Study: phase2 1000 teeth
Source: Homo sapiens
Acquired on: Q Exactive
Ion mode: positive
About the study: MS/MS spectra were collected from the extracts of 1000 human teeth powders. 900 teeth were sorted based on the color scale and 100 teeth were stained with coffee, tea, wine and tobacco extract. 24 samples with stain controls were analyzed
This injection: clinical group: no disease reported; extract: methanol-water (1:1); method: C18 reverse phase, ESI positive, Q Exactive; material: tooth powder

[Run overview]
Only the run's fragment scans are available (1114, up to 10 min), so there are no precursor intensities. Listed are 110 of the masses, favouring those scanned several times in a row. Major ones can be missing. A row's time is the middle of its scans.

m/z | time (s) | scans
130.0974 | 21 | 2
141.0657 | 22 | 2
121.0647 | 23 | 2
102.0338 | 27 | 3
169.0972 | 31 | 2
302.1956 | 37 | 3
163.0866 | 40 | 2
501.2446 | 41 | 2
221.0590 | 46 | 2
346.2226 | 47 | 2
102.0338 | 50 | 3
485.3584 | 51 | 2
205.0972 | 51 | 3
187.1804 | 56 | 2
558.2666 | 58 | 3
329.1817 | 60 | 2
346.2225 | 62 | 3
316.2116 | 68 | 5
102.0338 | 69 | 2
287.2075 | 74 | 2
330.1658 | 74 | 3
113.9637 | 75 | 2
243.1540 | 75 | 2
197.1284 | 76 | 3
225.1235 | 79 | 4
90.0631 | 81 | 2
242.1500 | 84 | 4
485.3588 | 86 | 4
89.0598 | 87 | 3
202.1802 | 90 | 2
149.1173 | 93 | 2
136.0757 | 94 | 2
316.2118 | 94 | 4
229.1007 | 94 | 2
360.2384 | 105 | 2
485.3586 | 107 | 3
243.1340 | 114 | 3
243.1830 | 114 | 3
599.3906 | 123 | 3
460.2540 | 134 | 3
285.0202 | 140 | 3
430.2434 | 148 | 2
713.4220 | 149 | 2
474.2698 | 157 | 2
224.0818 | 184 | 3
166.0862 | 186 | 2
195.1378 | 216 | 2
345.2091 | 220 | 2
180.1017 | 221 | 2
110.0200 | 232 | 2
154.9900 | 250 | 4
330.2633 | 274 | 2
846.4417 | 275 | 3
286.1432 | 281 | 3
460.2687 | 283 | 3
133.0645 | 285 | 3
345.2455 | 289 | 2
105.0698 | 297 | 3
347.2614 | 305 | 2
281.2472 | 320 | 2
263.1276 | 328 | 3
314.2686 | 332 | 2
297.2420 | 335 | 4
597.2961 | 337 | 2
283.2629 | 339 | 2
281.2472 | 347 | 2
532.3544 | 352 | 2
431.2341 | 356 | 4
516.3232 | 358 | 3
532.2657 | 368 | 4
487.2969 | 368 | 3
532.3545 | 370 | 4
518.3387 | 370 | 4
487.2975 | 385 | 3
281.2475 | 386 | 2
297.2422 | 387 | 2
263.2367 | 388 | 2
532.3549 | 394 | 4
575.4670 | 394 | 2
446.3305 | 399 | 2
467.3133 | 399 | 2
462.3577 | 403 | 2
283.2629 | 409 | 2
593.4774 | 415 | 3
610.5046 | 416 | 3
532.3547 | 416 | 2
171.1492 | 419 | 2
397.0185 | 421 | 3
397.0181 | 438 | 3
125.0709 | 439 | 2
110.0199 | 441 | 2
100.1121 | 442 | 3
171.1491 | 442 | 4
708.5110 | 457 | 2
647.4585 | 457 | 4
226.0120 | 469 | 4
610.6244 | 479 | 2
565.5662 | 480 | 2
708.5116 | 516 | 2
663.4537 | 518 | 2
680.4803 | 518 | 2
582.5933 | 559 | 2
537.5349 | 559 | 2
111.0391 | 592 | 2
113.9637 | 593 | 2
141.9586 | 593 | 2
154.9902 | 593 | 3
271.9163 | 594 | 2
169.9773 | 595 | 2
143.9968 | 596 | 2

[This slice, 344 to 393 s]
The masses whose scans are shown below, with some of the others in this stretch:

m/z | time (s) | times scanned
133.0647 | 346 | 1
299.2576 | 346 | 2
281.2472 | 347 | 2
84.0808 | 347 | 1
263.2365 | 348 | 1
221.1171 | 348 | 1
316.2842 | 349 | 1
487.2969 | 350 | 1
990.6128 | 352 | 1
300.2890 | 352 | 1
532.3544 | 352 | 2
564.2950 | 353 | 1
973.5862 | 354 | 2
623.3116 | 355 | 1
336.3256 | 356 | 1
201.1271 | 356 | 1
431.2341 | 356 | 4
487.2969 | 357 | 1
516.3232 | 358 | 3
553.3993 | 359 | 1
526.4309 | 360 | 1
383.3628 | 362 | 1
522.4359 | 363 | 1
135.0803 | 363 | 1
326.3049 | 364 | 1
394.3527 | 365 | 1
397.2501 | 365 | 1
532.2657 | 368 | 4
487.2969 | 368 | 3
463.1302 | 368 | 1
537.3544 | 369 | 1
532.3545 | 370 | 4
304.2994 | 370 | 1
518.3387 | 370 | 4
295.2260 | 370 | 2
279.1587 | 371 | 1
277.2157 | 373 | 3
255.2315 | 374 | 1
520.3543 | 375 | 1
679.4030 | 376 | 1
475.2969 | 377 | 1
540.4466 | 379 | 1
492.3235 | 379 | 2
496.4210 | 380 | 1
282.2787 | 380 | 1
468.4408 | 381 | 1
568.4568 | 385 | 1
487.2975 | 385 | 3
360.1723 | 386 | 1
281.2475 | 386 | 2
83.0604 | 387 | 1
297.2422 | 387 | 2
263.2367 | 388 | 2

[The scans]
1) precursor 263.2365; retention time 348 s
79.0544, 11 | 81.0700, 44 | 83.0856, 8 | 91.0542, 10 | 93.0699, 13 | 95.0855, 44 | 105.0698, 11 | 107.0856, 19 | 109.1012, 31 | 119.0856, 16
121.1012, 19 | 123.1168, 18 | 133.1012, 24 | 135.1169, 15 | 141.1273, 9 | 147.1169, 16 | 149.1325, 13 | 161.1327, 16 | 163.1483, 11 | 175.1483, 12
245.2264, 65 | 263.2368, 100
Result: The ion is C18H31O+. Likely class: Fatty Acyls.
Annotated peaks: 79.0544 = C6H7+ | 81.0700 = C6H9+ | 83.0856 = C6H11+ | 91.0542 = C7H7+ | 93.0699 = C7H9+ | 95.0855 = C7H11+ | 105.0698 = C8H9+ | 107.0856 = C8H11+ | 109.1012 = C8H13+ | 119.0856 = C9H11+ | 121.1012 = C9H13+ | 123.1168 = C9H15+ | 133.1012 = C10H13+ | 135.1169 = C10H15+ | 141.1273 = C9H17O+ | 147.1169 = C11H15+ | 149.1325 = C11H17+ | 161.1327 = C12H17+ | 163.1483 = C12H19+ | 175.1483 = C13H19+ (C5H12O lost) | 245.2264 = C18H29+ (H2O lost) | 263.2368 = precursor

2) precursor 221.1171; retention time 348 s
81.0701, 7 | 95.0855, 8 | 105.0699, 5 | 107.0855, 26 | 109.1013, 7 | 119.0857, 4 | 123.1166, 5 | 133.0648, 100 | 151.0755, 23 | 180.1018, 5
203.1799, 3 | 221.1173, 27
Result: The ion is C13H17O3+.
Annotated peaks: 81.0701 = C6H9+ | 95.0855 = C7H11+ | 105.0699 = C8H9+ | 107.0855 = C8H11+ | 109.1013 = C8H13+ | 119.0857 = C9H11+ | 123.1166 = C9H15+ (C4H2O3 lost) | 133.0648 = C9H9O+ (C4H8O2 lost) | 151.0755 = C9H11O2+ (C4H6O lost) | 221.1173 = precursor

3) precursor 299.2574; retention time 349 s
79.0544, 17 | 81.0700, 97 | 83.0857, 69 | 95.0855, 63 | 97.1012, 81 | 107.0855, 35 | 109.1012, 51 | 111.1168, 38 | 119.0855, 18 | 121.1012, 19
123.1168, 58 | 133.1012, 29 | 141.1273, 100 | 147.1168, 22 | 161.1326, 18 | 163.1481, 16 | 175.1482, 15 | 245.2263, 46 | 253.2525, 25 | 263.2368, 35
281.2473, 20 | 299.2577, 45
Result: The ion is C18H35O3+.
Annotated peaks: 79.0544 = C6H7+ | 81.0700 = C6H9+ | 83.0857 = C6H11+ | 95.0855 = C7H11+ | 97.1012 = C7H13+ | 107.0855 = C8H11+ | 109.1012 = C8H13+ | 111.1168 = C8H15+ | 119.0855 = C9H11+ | 121.1012 = C9H13+ | 123.1168 = C9H15+ | 133.1012 = C10H13+ | 141.1273 = C9H17O+ | 147.1168 = C11H15+ | 161.1326 = C12H17+ | 163.1481 = C12H19+ | 245.2263 = C18H29+ (3 H2O lost) | 253.2525 = C17H33O+ (CH2O2 lost) | 263.2368 = C18H31O+ (2 H2O lost) | 281.2473 = C18H33O2+ (H2O lost) | 299.2577 = precursor

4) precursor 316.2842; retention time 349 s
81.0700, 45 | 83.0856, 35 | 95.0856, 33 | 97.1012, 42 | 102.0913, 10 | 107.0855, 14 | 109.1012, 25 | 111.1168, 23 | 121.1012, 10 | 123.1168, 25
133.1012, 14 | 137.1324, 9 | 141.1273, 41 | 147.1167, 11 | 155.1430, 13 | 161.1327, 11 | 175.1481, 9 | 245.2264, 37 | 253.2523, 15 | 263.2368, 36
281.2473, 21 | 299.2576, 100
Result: The ion is C18H38NO3+. Likely class: Fatty Acyls.
Annotated peaks: 81.0700 = C6H9+ | 83.0856 = C6H11+ | 95.0856 = C7H11+ | 97.1012 = C7H13+ | 107.0855 = C8H11+ | 109.1012 = C8H13+ | 111.1168 = C8H15+ | 121.1012 = C9H13+ | 123.1168 = C9H15+ | 133.1012 = C10H13+ | 137.1324 = C10H17+ | 141.1273 = C9H17O+ | 147.1167 = C11H15+ | 155.1430 = C10H19O+ | 161.1327 = C12H17+ | 245.2264 = C18H29+ | 253.2523 = C17H33O+ (CH5NO2 lost) | 263.2368 = C18H31O+ (2 H2O + NH3 lost) | 281.2473 = C18H33O2+ (H2O + NH3 lost) | 299.2576 = C18H35O3+ (NH3 lost)

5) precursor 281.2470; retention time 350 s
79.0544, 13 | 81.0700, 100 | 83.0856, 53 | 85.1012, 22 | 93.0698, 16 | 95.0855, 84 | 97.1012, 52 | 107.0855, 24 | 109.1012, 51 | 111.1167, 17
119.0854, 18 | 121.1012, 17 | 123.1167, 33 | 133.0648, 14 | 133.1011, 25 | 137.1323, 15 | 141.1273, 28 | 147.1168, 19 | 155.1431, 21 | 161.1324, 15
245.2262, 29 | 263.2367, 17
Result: The ion is C18H33O2+. Likely class: Fatty Acyls.
Annotated peaks: 79.0544 = C6H7+ | 81.0700 = C6H9+ | 83.0856 = C6H11+ | 85.1012 = C6H13+ | 93.0698 = C7H9+ | 95.0855 = C7H11+ | 97.1012 = C7H13+ | 107.0855 = C8H11+ | 109.1012 = C8H13+ | 111.1167 = C8H15+ | 119.0854 = C9H11+ | 121.1012 = C9H13+ | 123.1167 = C9H15+ | 133.1011 = C10H13+ | 137.1323 = C10H17+ | 141.1273 = C9H17O+ | 147.1168 = C11H15+ | 155.1431 = C10H19O+ | 245.2262 = C18H29+ (2 H2O lost) | 263.2367 = C18H31O+ (H2O lost)

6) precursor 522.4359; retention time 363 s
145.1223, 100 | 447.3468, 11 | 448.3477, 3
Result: Ion C28H60NO7+, likely [M+NH4]+ of C28H56O7; structure open.
Annotated peaks: 145.1223 = C8H17O2+

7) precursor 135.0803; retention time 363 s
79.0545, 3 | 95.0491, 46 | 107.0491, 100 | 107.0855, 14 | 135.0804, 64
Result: The ion is C9H11O+. Likely class: Phenol ethers.
Annotated peaks: 95.0491 = C6H7O+ (C3H4 lost) | 107.0491 = C7H7O+ (C2H4 lost) | 107.0855 = C8H11+ (CO lost) | 135.0804 = precursor

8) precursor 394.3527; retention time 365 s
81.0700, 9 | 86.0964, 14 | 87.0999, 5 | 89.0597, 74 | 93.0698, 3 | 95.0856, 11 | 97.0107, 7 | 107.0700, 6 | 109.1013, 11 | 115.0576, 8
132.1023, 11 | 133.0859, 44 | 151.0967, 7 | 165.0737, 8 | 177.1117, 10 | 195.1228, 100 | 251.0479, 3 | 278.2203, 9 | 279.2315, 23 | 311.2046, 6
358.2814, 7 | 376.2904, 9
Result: Ion C21H48NO5+, likely [M+NH4]+ of C21H44O5; structure open. Likely class: Organooxygen compounds.
Candidates for C21H44O5 [M+NH4]+, with the chance of each: 13% 2-[2-[2-(2-tridecoxyethoxy)ethoxy]ethoxy]ethanol, CCCCCCCCCCCCCOCCOCCOCCOCCO | 6% 2-[2-[2-(2-tridecan-7-yloxyethoxy)ethoxy]ethoxy]ethanol, CCCCCCC(CCCCCC)OCCOCCOCCOCCO | 4% CCCCCCCCCCCC(C)OCCOCCOCCOCCO (in silico) | 77% not listed
Annotated peaks: 81.0700 = C6H9+ | 95.0856 = C7H11+ | 107.0700 = C4H11O3+ | 109.1013 = C8H13+ | 151.0967 = C6H15O4+ | 195.1228 = C8H19O5+

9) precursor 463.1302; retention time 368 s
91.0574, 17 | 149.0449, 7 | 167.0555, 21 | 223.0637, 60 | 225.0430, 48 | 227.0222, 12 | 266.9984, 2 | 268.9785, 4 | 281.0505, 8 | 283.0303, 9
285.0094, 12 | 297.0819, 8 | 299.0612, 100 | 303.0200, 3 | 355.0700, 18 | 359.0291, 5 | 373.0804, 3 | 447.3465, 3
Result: Likely siloxane background ion.

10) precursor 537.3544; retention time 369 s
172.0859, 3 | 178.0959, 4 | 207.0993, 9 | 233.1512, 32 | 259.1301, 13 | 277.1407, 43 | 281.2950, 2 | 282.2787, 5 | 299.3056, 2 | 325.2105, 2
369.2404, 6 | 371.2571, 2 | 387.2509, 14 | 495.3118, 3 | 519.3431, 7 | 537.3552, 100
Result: Ion C32H50NaO5+, likely [M+Na]+ of C32H50O5; structure open. Likely class: Prenol lipids. This ion alone may not settle the call.
Annotated peaks: 207.0993 = C10H16NaO3+ | 233.1512 = C13H22NaO2+ | 259.1301 = C14H20NaO3+ | 277.1407 = C14H22NaO4+ | 369.2404 = C22H34NaO3+ | 387.2509 = C22H36NaO4+ | 519.3431 = C32H48NaO4+ (H2O lost) | 537.3552 = precursor

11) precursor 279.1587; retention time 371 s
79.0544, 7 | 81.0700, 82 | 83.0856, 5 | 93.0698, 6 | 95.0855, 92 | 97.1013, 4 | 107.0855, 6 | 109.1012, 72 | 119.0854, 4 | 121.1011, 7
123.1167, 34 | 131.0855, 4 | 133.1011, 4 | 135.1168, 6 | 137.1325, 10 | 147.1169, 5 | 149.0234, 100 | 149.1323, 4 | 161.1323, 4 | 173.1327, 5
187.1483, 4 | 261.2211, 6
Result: Ion C16H23O4+, likely [M+H]+ of C16H22O4; structure open.
Annotated peaks: 79.0544 = C6H7+ | 81.0700 = C6H9+ | 83.0856 = C6H11+ | 93.0698 = C7H9+ | 95.0855 = C7H11+ | 107.0855 = C8H11+ | 109.1012 = C8H13+ | 119.0854 = C9H11+ | 121.1011 = C9H13+ | 123.1167 = C9H15+ | 131.0855 = C10H11+ | 133.1011 = C10H13+ | 135.1168 = C10H15+ | 137.1325 = C10H17+ | 147.1169 = C11H15+ | 149.0234 = C8H5O3+ | 173.1327 = C13H17+

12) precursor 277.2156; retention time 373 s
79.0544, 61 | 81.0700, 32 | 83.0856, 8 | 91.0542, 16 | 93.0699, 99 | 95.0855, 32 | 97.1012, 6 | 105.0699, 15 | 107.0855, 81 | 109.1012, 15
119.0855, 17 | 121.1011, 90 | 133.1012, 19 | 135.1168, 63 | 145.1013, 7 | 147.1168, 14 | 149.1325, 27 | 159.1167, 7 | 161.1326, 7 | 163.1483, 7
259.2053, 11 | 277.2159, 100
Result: The ion is C18H29O2+.
Annotated peaks: 79.0544 = C6H7+ | 81.0700 = C6H9+ | 83.0856 = C6H11+ | 91.0542 = C7H7+ | 93.0699 = C7H9+ | 95.0855 = C7H11+ | 97.1012 = C7H13+ | 105.0699 = C8H9+ | 107.0855 = C8H11+ | 109.1012 = C8H13+ | 119.0855 = C9H11+ | 121.1011 = C9H13+ | 133.1012 = C10H13+ | 135.1168 = C10H15+ | 145.1013 = C11H13+ | 147.1168 = C11H15+ | 149.1325 = C11H17+ | 159.1167 = C12H15+ | 161.1326 = C12H17+ | 163.1483 = C12H19+ | 259.2053 = C18H27O+ (H2O lost) | 277.2159 = precursor

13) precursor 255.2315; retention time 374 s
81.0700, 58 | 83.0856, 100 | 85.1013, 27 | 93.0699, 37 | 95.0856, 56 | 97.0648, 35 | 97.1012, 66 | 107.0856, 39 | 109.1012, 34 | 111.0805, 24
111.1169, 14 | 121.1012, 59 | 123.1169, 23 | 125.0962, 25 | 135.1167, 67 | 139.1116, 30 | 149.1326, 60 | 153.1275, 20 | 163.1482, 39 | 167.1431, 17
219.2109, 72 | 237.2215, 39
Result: The ion is C16H31O2+. Likely class: Fatty Acyls.
Annotated peaks: 81.0700 = C6H9+ | 83.0856 = C6H11+ | 85.1013 = C6H13+ | 93.0699 = C7H9+ | 95.0856 = C7H11+ | 97.0648 = C6H9O+ | 97.1012 = C7H13+ | 107.0856 = C8H11+ | 109.1012 = C8H13+ | 111.0805 = C7H11O+ | 111.1169 = C8H15+ | 121.1012 = C9H13+ | 123.1169 = C9H15+ | 125.0962 = C8H13O+ | 135.1167 = C10H15+ | 139.1116 = C9H15O+ | 153.1275 = C10H17O+ | 167.1431 = C11H19O+ (C5H12O lost) | 219.2109 = C16H27+ (2 H2O lost) | 237.2215 = C16H29O+ (H2O lost)

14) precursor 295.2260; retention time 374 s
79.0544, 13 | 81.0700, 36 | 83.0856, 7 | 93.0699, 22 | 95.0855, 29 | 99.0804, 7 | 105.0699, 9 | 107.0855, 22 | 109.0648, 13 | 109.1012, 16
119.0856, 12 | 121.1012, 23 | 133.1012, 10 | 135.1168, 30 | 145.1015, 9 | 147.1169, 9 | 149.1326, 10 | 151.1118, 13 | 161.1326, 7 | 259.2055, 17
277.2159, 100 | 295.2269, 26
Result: The ion is C18H31O3+.
Annotated peaks: 79.0544 = C6H7+ | 81.0700 = C6H9+ | 83.0856 = C6H11+ | 93.0699 = C7H9+ | 95.0855 = C7H11+ | 99.0804 = C6H11O+ | 105.0699 = C8H9+ | 107.0855 = C8H11+ | 109.0648 = C7H9O+ | 109.1012 = C8H13+ | 119.0856 = C9H11+ | 121.1012 = C9H13+ | 133.1012 = C10H13+ | 135.1168 = C10H15+ | 145.1015 = C11H13+ | 147.1169 = C11H15+ | 149.1326 = C11H17+ | 151.1118 = C10H15O+ | 161.1326 = C12H17+ | 259.2055 = C18H27O+ (2 H2O lost) | 277.2159 = C18H29O2+ (H2O lost) | 295.2269 = precursor

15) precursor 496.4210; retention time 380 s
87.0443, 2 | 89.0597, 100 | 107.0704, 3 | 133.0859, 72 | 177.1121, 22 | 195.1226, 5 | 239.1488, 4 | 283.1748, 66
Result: Ion C26H58NO7+, likely [M+NH4]+ of C26H54O7; structure open. Likely class: Organooxygen compounds.
Annotated peaks: 195.1226 = C8H19O5+ | 239.1488 = C10H23O6+ | 283.1748 = C12H27O7+

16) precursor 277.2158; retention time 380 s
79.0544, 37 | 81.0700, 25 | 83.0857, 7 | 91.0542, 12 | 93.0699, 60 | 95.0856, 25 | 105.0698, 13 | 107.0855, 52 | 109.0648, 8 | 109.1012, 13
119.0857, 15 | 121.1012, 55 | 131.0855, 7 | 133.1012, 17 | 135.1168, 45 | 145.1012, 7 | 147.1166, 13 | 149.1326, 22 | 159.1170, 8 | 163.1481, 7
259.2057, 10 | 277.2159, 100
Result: The ion is C18H29O2+.
Annotated peaks: 79.0544 = C6H7+ | 81.0700 = C6H9+ | 83.0857 = C6H11+ | 91.0542 = C7H7+ | 93.0699 = C7H9+ | 95.0856 = C7H11+ | 105.0698 = C8H9+ | 107.0855 = C8H11+ | 109.0648 = C7H9O+ | 109.1012 = C8H13+ | 119.0857 = C9H11+ | 121.1012 = C9H13+ | 131.0855 = C10H11+ | 133.1012 = C10H13+ | 135.1168 = C10H15+ | 145.1012 = C11H13+ | 147.1166 = C11H15+ | 149.1326 = C11H17+ | 159.1170 = C12H15+ | 163.1481 = C12H19+ | 259.2057 = C18H27O+ (H2O lost) | 277.2159 = precursor

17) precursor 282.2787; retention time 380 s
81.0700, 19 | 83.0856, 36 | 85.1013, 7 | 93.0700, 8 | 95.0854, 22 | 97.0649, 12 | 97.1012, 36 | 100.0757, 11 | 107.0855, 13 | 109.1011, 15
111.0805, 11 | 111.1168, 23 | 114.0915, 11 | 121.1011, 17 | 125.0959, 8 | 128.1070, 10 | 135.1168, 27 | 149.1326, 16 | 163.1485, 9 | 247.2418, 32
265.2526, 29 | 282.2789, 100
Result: C18H35NO, seen as [M+H]+: FA 18:1 amide. The chain is known only by its carbons and double bonds. (fatty acid amide).
Annotated peaks: 81.0700 = C6H9+ | 83.0856 = C6H11+ | 85.1013 = C6H13+ | 93.0700 = C7H9+ | 95.0854 = C7H11+ | 97.0649 = C6H9O+ | 97.1012 = C7H13+ | 100.0757 = C5H10NO+ | 107.0855 = C8H11+ | 109.1011 = C8H13+ | 111.0805 = C7H11O+ | 111.1168 = C8H15+ | 114.0915 = C6H12NO+ | 121.1011 = C9H13+ | 125.0959 = C8H13O+ | 128.1070 = C7H14NO+ | 135.1168 = C10H15+ | 149.1326 = C11H17+ | 247.2418 = C18H31+ (H2O + NH3 lost) | 265.2526 = C18H33O+ (NH3 lost) | 282.2789 = precursor

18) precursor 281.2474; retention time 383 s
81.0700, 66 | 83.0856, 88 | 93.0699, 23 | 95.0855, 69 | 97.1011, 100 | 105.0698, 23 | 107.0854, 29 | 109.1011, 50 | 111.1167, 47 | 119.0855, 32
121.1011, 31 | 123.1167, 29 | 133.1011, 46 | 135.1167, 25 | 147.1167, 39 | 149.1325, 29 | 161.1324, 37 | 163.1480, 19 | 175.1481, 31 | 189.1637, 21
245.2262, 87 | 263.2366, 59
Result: The ion is C18H33O2+. Likely class: Fatty Acyls.
Annotated peaks: 81.0700 = C6H9+ | 83.0856 = C6H11+ | 93.0699 = C7H9+ | 95.0855 = C7H11+ | 97.1011 = C7H13+ | 105.0698 = C8H9+ | 107.0854 = C8H11+ | 109.1011 = C8H13+ | 111.1167 = C8H15+ | 119.0855 = C9H11+ | 121.1011 = C9H13+ | 123.1167 = C9H15+ | 133.1011 = C10H13+ | 135.1167 = C10H15+ | 147.1167 = C11H15+ | 149.1325 = C11H17+ | 163.1480 = C12H19+ | 245.2262 = C18H29+ (2 H2O lost) | 263.2366 = C18H31O+ (H2O lost)

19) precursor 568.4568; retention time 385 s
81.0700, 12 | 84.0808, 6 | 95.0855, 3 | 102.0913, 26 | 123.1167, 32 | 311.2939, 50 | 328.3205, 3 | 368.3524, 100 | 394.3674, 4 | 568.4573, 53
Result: The ion is C33H62NO6+. Likely class: Fatty Acyls.
Annotated peaks: 81.0700 = C6H9+ | 84.0808 = C5H10N+ | 102.0913 = C5H12NO+ | 123.1167 = C9H15+ | 311.2939 = C20H39O2+ | 368.3524 = C23H46NO2+ | 394.3674 = C25H48NO2+ | 568.4573 = precursor

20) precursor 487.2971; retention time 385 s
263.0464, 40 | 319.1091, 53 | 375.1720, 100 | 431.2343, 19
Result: Tentatively CC(C)(C)c1cc2c(c(C(C)(C)C)c1)OP(=O)(O)Oc1c(cc(C(C)(C)C)cc1C(C)(C)C)C2 (C29H43O4P, [M+H]+). Likely class: Organic phosphoric acids and derivatives.
Candidates for C29H43O4P [M+H]+, with the chance of each: 54% CC(C)(C)c1cc2c(c(C(C)(C)C)c1)OP(=O)(O)Oc1c(cc(C(C)(C)C)cc1C(C)(C)C)C2 | 4% CC(C)(C)c1ccc2c(C(C)(C)C)c1Cc1c(C(C)(C)C)ccc(c1C(C)(C)C)OP(=O)(O)O2 | 4% COP1(=O)Oc2c(cc(C(C)(C)C)cc2C(C)(C)C)-c2cc(C(C)(C)C)cc(C(C)(C)C)c2O1 | 4% CC(C)(C)c1cc2c(c(C(C)(C)C)c1)Cc1c(cc(C(C)(C)C)cc1C(C)(C)C)OP(=O)(O)O2 | 34% not listed
Annotated peaks: 263.0464 = C13H12O4P+ | 319.1091 = C17H20O4P+ | 375.1720 = C21H28O4P+ | 431.2343 = C25H36O4P+ (C4H8 lost)

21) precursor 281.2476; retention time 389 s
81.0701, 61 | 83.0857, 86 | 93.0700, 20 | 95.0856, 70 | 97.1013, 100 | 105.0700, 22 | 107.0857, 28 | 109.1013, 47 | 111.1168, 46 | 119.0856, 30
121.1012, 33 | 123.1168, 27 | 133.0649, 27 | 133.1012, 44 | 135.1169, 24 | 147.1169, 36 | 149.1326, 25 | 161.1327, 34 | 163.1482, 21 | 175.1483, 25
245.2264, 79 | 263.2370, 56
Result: Ion C18H33O2+, likely [M+H]+ of C18H32O2; structure open. Likely class: Fatty Acyls.
Annotated peaks: 81.0701 = C6H9+ | 83.0857 = C6H11+ | 93.0700 = C7H9+ | 95.0856 = C7H11+ | 97.1013 = C7H13+ | 105.0700 = C8H9+ | 107.0857 = C8H11+ | 109.1013 = C8H13+ | 111.1168 = C8H15+ | 119.0856 = C9H11+ | 121.1012 = C9H13+ | 123.1168 = C9H15+ | 133.1012 = C10H13+ | 135.1169 = C10H15+ | 147.1169 = C11H15+ | 149.1326 = C11H17+ | 163.1482 = C12H19+ | 245.2264 = C18H29+ (2 H2O lost) | 263.2370 = C18H31O+ (H2O lost)

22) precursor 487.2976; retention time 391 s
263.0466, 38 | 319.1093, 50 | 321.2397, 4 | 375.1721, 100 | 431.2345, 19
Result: Tentatively CC(C)(C)c1cc2c(c(C(C)(C)C)c1)OP(=O)(O)Oc1c(cc(C(C)(C)C)cc1C(C)(C)C)C2 (C29H43O4P, [M+H]+). Likely class: Organic phosphoric acids and derivatives.
Candidates for C29H43O4P [M+H]+, with the chance of each: 54% CC(C)(C)c1cc2c(c(C(C)(C)C)c1)OP(=O)(O)Oc1c(cc(C(C)(C)C)cc1C(C)(C)C)C2 | 4% CC(C)(C)c1ccc2c(C(C)(C)C)c1Cc1c(C(C)(C)C)ccc(c1C(C)(C)C)OP(=O)(O)O2 | 4% COP1(=O)Oc2c(cc(C(C)(C)C)cc2C(C)(C)C)-c2cc(C(C)(C)C)cc(C(C)(C)C)c2O1 | 4% CC(C)(C)c1cc2c(c(C(C)(C)C)c1)Cc1c(cc(C(C)(C)C)cc1C(C)(C)C)OP(=O)(O)O2 | 34% not listed
Annotated peaks: 263.0466 = C13H12O4P+ | 319.1093 = C17H20O4P+ | 375.1721 = C21H28O4P+ | 431.2345 = C25H36O4P+ (C4H8 lost)

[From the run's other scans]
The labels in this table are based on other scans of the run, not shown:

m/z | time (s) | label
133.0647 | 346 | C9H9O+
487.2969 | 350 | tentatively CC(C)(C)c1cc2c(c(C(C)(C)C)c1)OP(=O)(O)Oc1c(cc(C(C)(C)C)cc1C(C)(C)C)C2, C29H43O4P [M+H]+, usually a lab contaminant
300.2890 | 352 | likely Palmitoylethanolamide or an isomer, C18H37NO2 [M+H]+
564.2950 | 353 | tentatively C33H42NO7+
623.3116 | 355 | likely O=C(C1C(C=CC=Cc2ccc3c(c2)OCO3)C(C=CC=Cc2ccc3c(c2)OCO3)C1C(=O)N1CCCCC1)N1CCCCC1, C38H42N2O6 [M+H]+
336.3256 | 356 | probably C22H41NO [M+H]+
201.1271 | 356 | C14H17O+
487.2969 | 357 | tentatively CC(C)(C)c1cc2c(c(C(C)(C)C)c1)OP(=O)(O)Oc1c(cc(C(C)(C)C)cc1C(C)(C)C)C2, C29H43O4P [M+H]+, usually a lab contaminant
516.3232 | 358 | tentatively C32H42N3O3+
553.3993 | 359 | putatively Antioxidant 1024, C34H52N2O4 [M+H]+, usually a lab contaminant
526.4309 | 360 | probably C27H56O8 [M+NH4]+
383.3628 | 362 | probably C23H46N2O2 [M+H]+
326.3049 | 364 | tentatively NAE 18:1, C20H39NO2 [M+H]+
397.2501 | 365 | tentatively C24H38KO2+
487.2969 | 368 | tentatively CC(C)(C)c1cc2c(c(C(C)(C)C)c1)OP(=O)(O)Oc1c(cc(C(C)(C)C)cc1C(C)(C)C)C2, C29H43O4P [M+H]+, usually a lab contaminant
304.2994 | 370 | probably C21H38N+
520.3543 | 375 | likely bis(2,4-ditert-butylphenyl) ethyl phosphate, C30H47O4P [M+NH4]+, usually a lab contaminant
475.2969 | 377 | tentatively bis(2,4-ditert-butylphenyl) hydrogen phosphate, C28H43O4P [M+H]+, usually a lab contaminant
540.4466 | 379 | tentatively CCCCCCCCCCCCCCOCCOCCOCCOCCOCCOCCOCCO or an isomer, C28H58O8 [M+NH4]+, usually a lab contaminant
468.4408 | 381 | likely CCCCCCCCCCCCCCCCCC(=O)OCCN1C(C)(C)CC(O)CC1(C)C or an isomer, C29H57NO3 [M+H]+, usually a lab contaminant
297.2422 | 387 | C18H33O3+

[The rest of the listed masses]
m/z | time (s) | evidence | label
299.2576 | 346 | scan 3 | C18H35O3+
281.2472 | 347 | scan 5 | C18H33O2+
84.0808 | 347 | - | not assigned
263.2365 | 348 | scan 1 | C18H31O+
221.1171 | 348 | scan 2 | C13H17O3+
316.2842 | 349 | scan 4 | C18H38NO3+
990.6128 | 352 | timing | probably [2M+NH4]+ of the molecule that gives 487.2969 (C29H43O4P), usually a lab contaminant
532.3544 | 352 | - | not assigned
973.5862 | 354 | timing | probably [2M+H]+ of the molecule that gives 487.2969 (C29H43O4P), usually a lab contaminant
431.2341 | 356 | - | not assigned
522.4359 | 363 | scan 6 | probably C28H56O7 [M+NH4]+
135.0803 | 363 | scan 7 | C9H11O+
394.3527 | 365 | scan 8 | probably C21H44O5 [M+NH4]+
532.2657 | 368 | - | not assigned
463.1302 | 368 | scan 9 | probably a siloxane background ion
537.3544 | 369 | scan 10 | probably C32H50O5 [M+Na]+
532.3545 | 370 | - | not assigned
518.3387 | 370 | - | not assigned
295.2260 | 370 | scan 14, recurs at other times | C18H31O3+ (perhaps background, or a peak's tail)
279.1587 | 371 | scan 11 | probably C16H22O4 [M+H]+
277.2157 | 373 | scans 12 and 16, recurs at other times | C18H29O2+ (perhaps background, or a peak's tail)
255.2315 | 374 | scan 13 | C16H31O2+
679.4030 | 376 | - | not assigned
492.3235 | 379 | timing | probably [M+NH4]+ of the molecule that gives 475.2969 (C28H43O4P), usually a lab contaminant
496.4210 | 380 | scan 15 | probably C26H54O7 [M+NH4]+, in a PEG-type series, so probably a contaminant
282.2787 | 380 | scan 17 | putatively FA 18:1 amide, C18H35NO [M+H]+, usually a lab contaminant
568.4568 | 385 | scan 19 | C33H62NO6+
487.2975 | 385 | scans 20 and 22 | tentatively CC(C)(C)c1cc2c(c(C(C)(C)C)c1)OP(=O)(O)Oc1c(cc(C(C)(C)C)cc1C(C)(C)C)C2, C29H43O4P [M+H]+, usually a lab contaminant
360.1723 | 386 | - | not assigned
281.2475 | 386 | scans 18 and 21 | probably C18H32O2 [M+H]+
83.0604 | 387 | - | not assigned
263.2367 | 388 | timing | probably [M+H-H2O]+ of the molecule that gives 281.2475 (C18H32O2)

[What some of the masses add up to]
- At 350 s, 3 masses probably come from one molecule, tentatively CC(C)(C)c1cc2c(c(C(C)(C)C)c1)OP(=O)(O)Oc1c(cc(C(C)(C)C)cc1C(C)(C)C)C2 (C29H43O4P), usually a lab contaminant: 487.2969 [M+H]+, 973.5862 [2M+H]+ and 990.6128 [2M+NH4]+.
- At 377 s, 2 masses probably come from one molecule, tentatively bis(2,4-ditert-butylphenyl) hydrogen phosphate (C28H43O4P), usually a lab contaminant: 475.2969 [M+H]+ and 492.3235 [M+NH4]+.
- At 386 s, 2 masses probably come from one molecule, C18H32O2: 281.2475 [M+H]+ and 263.2367 [M+H-H2O]+.